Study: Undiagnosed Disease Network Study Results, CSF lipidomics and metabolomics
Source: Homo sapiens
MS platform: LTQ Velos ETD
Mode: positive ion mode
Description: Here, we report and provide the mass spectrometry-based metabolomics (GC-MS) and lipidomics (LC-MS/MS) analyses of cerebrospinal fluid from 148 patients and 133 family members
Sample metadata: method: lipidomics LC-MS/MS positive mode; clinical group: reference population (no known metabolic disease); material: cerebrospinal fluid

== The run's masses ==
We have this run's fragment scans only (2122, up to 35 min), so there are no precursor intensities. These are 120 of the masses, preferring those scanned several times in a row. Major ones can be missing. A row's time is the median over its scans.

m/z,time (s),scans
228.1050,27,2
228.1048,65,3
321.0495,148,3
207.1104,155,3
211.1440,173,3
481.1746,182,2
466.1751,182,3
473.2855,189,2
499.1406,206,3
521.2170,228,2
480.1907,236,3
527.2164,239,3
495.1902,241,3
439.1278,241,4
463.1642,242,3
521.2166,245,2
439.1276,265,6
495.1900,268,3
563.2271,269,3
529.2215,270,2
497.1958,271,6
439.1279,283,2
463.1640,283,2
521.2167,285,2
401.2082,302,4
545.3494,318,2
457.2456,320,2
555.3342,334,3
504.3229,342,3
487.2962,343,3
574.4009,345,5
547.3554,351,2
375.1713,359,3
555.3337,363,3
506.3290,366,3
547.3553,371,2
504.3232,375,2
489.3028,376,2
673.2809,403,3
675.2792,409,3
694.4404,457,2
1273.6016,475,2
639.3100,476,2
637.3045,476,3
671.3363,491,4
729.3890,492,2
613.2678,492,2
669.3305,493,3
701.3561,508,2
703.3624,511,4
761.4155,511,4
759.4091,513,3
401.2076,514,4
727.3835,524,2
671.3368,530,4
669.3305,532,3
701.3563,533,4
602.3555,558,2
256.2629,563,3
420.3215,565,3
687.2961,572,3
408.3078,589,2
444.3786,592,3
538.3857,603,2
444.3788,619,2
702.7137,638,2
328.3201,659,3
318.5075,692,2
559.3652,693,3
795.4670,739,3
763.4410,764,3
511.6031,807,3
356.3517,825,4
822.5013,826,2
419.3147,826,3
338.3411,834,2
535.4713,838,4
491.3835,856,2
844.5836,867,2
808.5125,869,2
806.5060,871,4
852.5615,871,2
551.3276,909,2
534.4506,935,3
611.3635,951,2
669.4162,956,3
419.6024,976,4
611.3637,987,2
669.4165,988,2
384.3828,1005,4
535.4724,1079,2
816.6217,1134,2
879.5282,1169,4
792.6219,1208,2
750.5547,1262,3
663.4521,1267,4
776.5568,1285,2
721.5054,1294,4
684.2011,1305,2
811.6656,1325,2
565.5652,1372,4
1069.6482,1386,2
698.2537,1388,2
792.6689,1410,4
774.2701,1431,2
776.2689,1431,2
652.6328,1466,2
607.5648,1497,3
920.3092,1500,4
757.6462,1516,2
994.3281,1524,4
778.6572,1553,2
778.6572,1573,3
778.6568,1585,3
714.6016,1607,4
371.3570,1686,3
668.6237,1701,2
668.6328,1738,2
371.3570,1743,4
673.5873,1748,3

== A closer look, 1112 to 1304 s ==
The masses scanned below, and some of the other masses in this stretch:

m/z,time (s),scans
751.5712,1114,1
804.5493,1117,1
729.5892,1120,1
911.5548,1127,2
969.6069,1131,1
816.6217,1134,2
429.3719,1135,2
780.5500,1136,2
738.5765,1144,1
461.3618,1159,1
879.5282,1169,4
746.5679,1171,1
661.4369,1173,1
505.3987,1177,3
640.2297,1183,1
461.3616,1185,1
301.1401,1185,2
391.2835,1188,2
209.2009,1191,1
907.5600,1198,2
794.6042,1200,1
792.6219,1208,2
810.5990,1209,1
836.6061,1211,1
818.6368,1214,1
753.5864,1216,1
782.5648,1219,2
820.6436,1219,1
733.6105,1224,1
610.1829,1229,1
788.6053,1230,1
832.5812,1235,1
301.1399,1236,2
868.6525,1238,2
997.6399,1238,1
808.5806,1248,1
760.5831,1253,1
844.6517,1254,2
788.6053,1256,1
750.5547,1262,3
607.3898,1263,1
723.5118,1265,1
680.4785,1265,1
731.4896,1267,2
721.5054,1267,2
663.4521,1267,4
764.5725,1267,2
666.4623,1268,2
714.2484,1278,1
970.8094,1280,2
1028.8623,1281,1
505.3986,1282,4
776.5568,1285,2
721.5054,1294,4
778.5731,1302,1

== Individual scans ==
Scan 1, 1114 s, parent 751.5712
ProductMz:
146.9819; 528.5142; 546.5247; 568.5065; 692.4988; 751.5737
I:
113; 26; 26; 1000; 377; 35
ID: Lipid SM 36:2;O2 (C41H81N2O6P, [M+Na]+); chains and positions are not fixed.
Annotated peaks: 692.4988 C38H72NNaO6P+ (C3H9N lost); 751.5737 C41H81N2NaO6P+ (precursor)

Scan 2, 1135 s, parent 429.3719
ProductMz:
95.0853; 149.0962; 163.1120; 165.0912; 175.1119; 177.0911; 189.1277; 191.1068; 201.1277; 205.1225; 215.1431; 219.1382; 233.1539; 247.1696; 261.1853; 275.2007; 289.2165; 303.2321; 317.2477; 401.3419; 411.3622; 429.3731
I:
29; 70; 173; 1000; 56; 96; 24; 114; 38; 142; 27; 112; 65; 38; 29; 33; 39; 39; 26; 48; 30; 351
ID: Composition C29H49O2+; not identified further. Likely class: Prenol lipids.
Candidates for C29H48O2 [M+H]+, with the chance of each: Cc1c(C)c2c(c(C)c1O)C=CC(C)(CCCC(C)CCCC(C)CCCC(C)C)O2 27%; C=C(C)C(CCC(C)CCCC(C)C)CCC1(C)CCc2c(C)c(O)c(C)c(C)c2O1 4%; none of these 69%
Annotated peaks: 149.0962 C10H13O+; 163.1120 C11H15O+; 165.0912 C10H13O2+; 175.1119 C12H15O+; 177.0911 C11H13O2+; 191.1068 C12H15O2+; 205.1225 C13H17O2+; 219.1382 C14H19O2+; 233.1539 C15H21O2+; 401.3419 C27H45O2+ (C2H4 lost); 429.3731 C29H49O2+ (precursor)

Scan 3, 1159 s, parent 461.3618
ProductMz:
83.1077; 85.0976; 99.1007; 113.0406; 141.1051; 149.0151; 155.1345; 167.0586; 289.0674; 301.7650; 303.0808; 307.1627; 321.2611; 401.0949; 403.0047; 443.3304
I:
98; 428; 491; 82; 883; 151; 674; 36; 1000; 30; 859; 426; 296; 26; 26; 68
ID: Composition C29H49O4+; not identified further. This scan alone may not settle the call. Some main peaks are unassigned, so the spectrum may be mixed.

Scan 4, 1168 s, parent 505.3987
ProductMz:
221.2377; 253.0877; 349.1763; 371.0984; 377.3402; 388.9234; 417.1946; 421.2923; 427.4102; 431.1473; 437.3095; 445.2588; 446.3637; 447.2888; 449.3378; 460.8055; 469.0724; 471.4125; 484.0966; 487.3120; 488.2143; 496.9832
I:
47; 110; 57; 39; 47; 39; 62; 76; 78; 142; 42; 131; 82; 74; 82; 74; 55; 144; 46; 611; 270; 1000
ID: Best ion formula, uncertain: C30H53N2O4+. This scan alone may not settle the call. Some main peaks are unassigned, so the spectrum may be mixed.

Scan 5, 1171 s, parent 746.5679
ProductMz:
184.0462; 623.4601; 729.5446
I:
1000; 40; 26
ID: Best ion formula, uncertain: C41H81NO8P+. This scan alone may not settle the call.

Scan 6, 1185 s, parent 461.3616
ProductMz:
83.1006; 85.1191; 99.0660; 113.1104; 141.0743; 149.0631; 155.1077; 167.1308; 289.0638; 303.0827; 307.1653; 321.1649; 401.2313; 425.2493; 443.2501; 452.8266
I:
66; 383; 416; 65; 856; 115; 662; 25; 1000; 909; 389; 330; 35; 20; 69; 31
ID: Best ion formula, uncertain: C29H49O4+. This scan alone may not settle the call. Some main peaks are unassigned, so the spectrum may be mixed.

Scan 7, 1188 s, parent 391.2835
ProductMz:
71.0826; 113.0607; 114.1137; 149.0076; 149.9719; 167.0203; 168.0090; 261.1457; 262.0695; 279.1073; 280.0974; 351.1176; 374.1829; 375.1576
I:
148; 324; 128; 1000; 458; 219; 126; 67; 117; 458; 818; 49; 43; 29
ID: Best ion formula, uncertain: C24H39O4+. This scan alone may not settle the call. Some main peaks are unassigned, so the spectrum may be mixed.

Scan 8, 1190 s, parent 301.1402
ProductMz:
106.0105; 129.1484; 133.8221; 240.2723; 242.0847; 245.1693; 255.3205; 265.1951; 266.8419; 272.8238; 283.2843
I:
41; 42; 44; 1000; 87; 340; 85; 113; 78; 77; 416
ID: Composition C16H22NaO4+; not identified further. This ion alone may not settle the call.

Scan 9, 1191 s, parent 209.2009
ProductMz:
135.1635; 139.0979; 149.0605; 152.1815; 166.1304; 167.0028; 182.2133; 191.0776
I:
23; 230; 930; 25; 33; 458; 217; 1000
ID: Composition C13H25N2+; not identified further. This scan alone may not settle the call. Some main peaks are unassigned, so the spectrum may be mixed.

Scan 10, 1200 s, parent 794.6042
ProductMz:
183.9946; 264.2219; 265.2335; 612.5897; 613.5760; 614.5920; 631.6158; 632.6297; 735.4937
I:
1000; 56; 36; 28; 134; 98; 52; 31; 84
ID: Probably PC O-38:5, C46H84NO7P, as [M+H]+. This ion alone may not settle the call.

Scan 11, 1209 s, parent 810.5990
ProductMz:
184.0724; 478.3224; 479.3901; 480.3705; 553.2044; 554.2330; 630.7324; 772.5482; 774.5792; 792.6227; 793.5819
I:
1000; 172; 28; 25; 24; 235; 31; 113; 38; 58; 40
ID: Fragments are those of a phosphatidylcholine. Mass fits PC 38:4, C46H84NO8P, as [M+H]+.
Annotated peaks: 184.0724 C5H15NO4P+

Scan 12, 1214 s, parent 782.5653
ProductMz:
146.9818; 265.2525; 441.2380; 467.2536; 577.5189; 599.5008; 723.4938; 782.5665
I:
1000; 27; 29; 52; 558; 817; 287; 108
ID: Lipid PC 34:1 (C42H82NO8P, [M+Na]+); chains and positions are not fixed.
Annotated peaks: 146.9818 C2H5NaO4P+; 467.2536 C23H41NaO6P+; 723.4938 C39H73NaO8P+ (C3H9N lost); 782.5665 C42H82NNaO8P+ (precursor)

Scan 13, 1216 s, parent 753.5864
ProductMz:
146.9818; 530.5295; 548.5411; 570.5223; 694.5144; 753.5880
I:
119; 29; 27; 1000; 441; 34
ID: Probably SM 36:1;O2, C41H83N2O6P, as [M+Na]+.
Annotated peaks: 694.5144 C38H74NNaO6P+ (C3H9N lost); 753.5880 C41H83N2NaO6P+ (precursor)

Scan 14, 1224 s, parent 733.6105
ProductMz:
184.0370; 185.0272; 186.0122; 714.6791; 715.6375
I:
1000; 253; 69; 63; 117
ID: Best ion formula, uncertain: C42H86O7P+. This scan alone may not settle the call.

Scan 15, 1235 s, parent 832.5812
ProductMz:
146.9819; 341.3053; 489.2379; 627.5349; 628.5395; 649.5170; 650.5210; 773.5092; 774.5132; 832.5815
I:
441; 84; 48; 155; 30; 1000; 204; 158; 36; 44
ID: A weak lead: PC 38:4, C46H84NO8P, [M+Na]+.
Annotated peaks: 146.9819 C2H5NaO4P+; 341.3053 C21H41O3+; 489.2379 C25H39NaO6P+; 773.5092 C43H75NaO8P+ (C3H9N lost); 832.5815 C46H84NNaO8P+ (precursor)

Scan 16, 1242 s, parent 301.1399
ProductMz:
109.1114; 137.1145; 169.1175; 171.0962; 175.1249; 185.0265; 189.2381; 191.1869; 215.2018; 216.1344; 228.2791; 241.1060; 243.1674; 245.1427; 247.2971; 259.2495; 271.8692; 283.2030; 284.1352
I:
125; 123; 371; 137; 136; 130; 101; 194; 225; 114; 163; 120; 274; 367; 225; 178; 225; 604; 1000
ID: Composition C16H22NaO4+; not identified further. This ion alone may not settle the call.

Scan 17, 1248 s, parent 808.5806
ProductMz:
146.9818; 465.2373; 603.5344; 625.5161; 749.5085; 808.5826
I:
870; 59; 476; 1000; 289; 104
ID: Best ion formula, uncertain: C44H84NNaO8P+. Likely class: Glycerophospholipids.
Annotated peaks: 146.9818 C2H5NaO4P+; 465.2373 C23H39NaO6P+; 749.5085 C41H75NaO8P+ (C3H9N lost); 808.5826 C44H84NNaO8P+ (precursor)

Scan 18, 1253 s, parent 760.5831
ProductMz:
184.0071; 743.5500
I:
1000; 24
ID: Best ion formula, uncertain: C42H83NO8P+. This scan alone may not settle the call.

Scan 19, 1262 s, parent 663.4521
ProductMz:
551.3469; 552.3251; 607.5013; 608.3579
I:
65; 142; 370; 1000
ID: Best ion formula, uncertain: C42H64O4P+. This scan alone may not settle the call. Some main peaks are unassigned, so the spectrum may be mixed.

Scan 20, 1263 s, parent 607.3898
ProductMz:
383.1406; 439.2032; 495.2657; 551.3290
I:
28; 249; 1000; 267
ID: C38H56O4P+; most likely C38H55O4P as [M+H]+. No structure assigned. This scan alone may not settle the call.
Candidates for C38H55O4P [M+H]+, with the chance of each: CC(C)(C)c1ccc(OP(=O)(Oc2ccc(C(C)(C)C)cc2C(C)(C)C)Oc2ccc(C(C)(C)C)cc2C(C)(C)C)cc1 (in silico) 13%; (2-tert-butylphenyl) bis(2,4-ditert-butylphenyl) phosphate, CC(C)(C)c1ccc(OP(=O)(Oc2ccccc2C(C)(C)C)Oc2ccc(C(C)(C)C)cc2C(C)(C)C)c(C(C)(C)C)c1 3%; none of these 84%
Annotated peaks: 439.2032 C26H32O4P+; 495.2657 C30H40O4P+; 551.3290 C34H48O4P+ (C4H8 lost)

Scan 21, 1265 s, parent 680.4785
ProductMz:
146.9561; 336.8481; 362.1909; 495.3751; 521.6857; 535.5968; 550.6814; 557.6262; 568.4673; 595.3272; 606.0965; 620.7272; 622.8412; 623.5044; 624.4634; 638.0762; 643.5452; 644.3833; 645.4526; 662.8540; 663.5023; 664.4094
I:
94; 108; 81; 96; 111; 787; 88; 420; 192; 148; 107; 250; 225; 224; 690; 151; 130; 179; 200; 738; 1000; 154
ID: Composition C42H67NO4P+; not identified further. This ion alone may not settle the call.

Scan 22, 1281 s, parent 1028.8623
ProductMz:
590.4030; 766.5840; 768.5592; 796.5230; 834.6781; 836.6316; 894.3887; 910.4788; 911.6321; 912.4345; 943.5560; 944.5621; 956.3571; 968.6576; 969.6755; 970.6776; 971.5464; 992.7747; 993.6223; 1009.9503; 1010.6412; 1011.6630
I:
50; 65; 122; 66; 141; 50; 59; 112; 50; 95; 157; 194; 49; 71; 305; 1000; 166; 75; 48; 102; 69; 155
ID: Best ion formula, uncertain: C67H114NO6+. This scan alone may not settle the call. Some main peaks are unassigned, so the spectrum may be mixed.

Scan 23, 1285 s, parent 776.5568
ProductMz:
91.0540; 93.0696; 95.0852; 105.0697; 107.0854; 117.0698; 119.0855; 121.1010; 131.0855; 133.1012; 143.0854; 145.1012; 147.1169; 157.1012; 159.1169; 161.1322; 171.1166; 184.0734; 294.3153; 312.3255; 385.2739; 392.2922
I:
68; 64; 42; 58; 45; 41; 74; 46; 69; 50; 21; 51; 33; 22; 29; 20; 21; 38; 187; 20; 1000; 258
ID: Composition C45H79NO7P+; not identified further. Likely class: Glycerophospholipids.
Annotated peaks: 91.0540 C7H7+; 93.0696 C7H9+; 95.0852 C7H11+; 105.0697 C8H9+; 107.0854 C8H11+; 117.0698 C9H9+; 119.0855 C9H11+; 121.1010 C9H13+; 131.0855 C10H11+; 133.1012 C10H13+; 145.1012 C11H13+; 294.3153 C20H40N+

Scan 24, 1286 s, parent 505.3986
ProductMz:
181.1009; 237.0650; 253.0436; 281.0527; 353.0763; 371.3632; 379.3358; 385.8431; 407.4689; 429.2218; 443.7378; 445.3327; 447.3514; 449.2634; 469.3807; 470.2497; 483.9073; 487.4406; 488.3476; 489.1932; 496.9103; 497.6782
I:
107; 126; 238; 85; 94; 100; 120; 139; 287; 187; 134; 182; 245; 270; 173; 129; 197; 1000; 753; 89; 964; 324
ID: Best ion formula, uncertain: C30H53N2O4+. This scan alone may not settle the call. Some main peaks are unassigned, so the spectrum may be mixed.

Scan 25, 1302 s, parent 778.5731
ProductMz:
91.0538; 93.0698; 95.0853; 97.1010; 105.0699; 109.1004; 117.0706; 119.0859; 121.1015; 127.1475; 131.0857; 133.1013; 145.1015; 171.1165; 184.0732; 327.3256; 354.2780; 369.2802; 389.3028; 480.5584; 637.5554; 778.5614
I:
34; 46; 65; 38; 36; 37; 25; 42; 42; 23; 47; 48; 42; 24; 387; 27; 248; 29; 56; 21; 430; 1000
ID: Composition C45H81NO7P+; not identified further. Likely class: Glycerophospholipids.
Annotated peaks: 91.0538 C7H7+; 93.0698 C7H9+; 95.0853 C7H11+; 97.1010 C7H13+; 105.0699 C8H9+; 109.1004 C8H13+; 117.0706 C9H9+; 119.0859 C9H11+; 121.1015 C9H13+; 127.1475 C9H19+; 131.0857 C10H11+; 133.1013 C10H13+; 145.1015 C11H13+; 171.1165 C13H15+; 184.0732 C5H15NO4P+; 327.3256 C21H43O2+; 389.3028 C25H41O3+; 637.5554 C43H73O3+

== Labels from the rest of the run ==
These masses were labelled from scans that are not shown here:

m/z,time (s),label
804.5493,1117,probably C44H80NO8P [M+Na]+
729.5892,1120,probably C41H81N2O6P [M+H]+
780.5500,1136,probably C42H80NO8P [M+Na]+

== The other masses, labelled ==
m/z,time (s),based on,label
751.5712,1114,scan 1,"SM 36:2;O2, C41H81N2O6P [M+Na]+"
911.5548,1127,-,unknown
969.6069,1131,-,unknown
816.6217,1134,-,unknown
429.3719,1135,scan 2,C29H49O2+
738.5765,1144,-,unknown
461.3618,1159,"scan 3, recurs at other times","probably C29H49O4+ (the spectrum may be mixed) (perhaps background, or a peak's tail)"
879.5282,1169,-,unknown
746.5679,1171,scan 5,tentatively C41H81NO8P+
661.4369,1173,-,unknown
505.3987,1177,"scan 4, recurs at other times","tentatively C30H53N2O4+ (the spectrum may be mixed) (perhaps background, or a peak's tail)"
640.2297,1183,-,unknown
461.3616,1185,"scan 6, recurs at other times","tentatively C29H49O4+ (the spectrum may be mixed) (perhaps background, or a peak's tail)"
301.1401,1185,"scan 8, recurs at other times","probably C16H22NaO4+ (perhaps background, or a peak's tail)"
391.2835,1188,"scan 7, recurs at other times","tentatively C24H39O4+ (the spectrum may be mixed) (perhaps background, or a peak's tail)"
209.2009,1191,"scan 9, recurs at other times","probably C13H25N2+ (the spectrum may be mixed) (perhaps background, or a peak's tail)"
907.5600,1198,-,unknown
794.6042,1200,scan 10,"likely PC O-38:5, C46H84NO7P [M+H]+"
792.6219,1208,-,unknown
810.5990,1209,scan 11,"PC 38:4, C46H84NO8P [M+H]+"
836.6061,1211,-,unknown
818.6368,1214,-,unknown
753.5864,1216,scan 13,"likely SM 36:1;O2, C41H83N2O6P [M+Na]+"
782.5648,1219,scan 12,"PC 34:1, C42H82NO8P [M+Na]+"
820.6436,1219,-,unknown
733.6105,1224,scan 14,tentatively C42H86O7P+
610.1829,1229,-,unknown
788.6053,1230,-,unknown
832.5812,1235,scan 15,"tentatively PC 38:4, C46H84NO8P [M+Na]+"
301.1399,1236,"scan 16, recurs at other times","probably C16H22NaO4+ (perhaps background, or a peak's tail)"
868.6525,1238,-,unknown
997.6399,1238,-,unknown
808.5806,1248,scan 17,tentatively C44H84NNaO8P+
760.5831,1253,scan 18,tentatively C42H83NO8P+
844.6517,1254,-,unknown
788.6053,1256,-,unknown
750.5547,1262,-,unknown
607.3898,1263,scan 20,probably C38H55O4P [M+H]+
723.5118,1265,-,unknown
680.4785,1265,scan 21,probably C42H67NO4P+
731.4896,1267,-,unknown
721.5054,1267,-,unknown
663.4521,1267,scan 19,tentatively C42H64O4P+ (the spectrum may be mixed)
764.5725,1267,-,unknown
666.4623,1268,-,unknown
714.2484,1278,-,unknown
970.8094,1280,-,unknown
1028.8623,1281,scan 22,tentatively C67H114NO6+ (the spectrum may be mixed)
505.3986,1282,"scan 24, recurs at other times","tentatively C30H53N2O4+ (the spectrum may be mixed) (perhaps background, or a peak's tail)"
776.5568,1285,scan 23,C45H79NO7P+
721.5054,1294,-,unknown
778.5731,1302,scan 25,C45H81NO7P+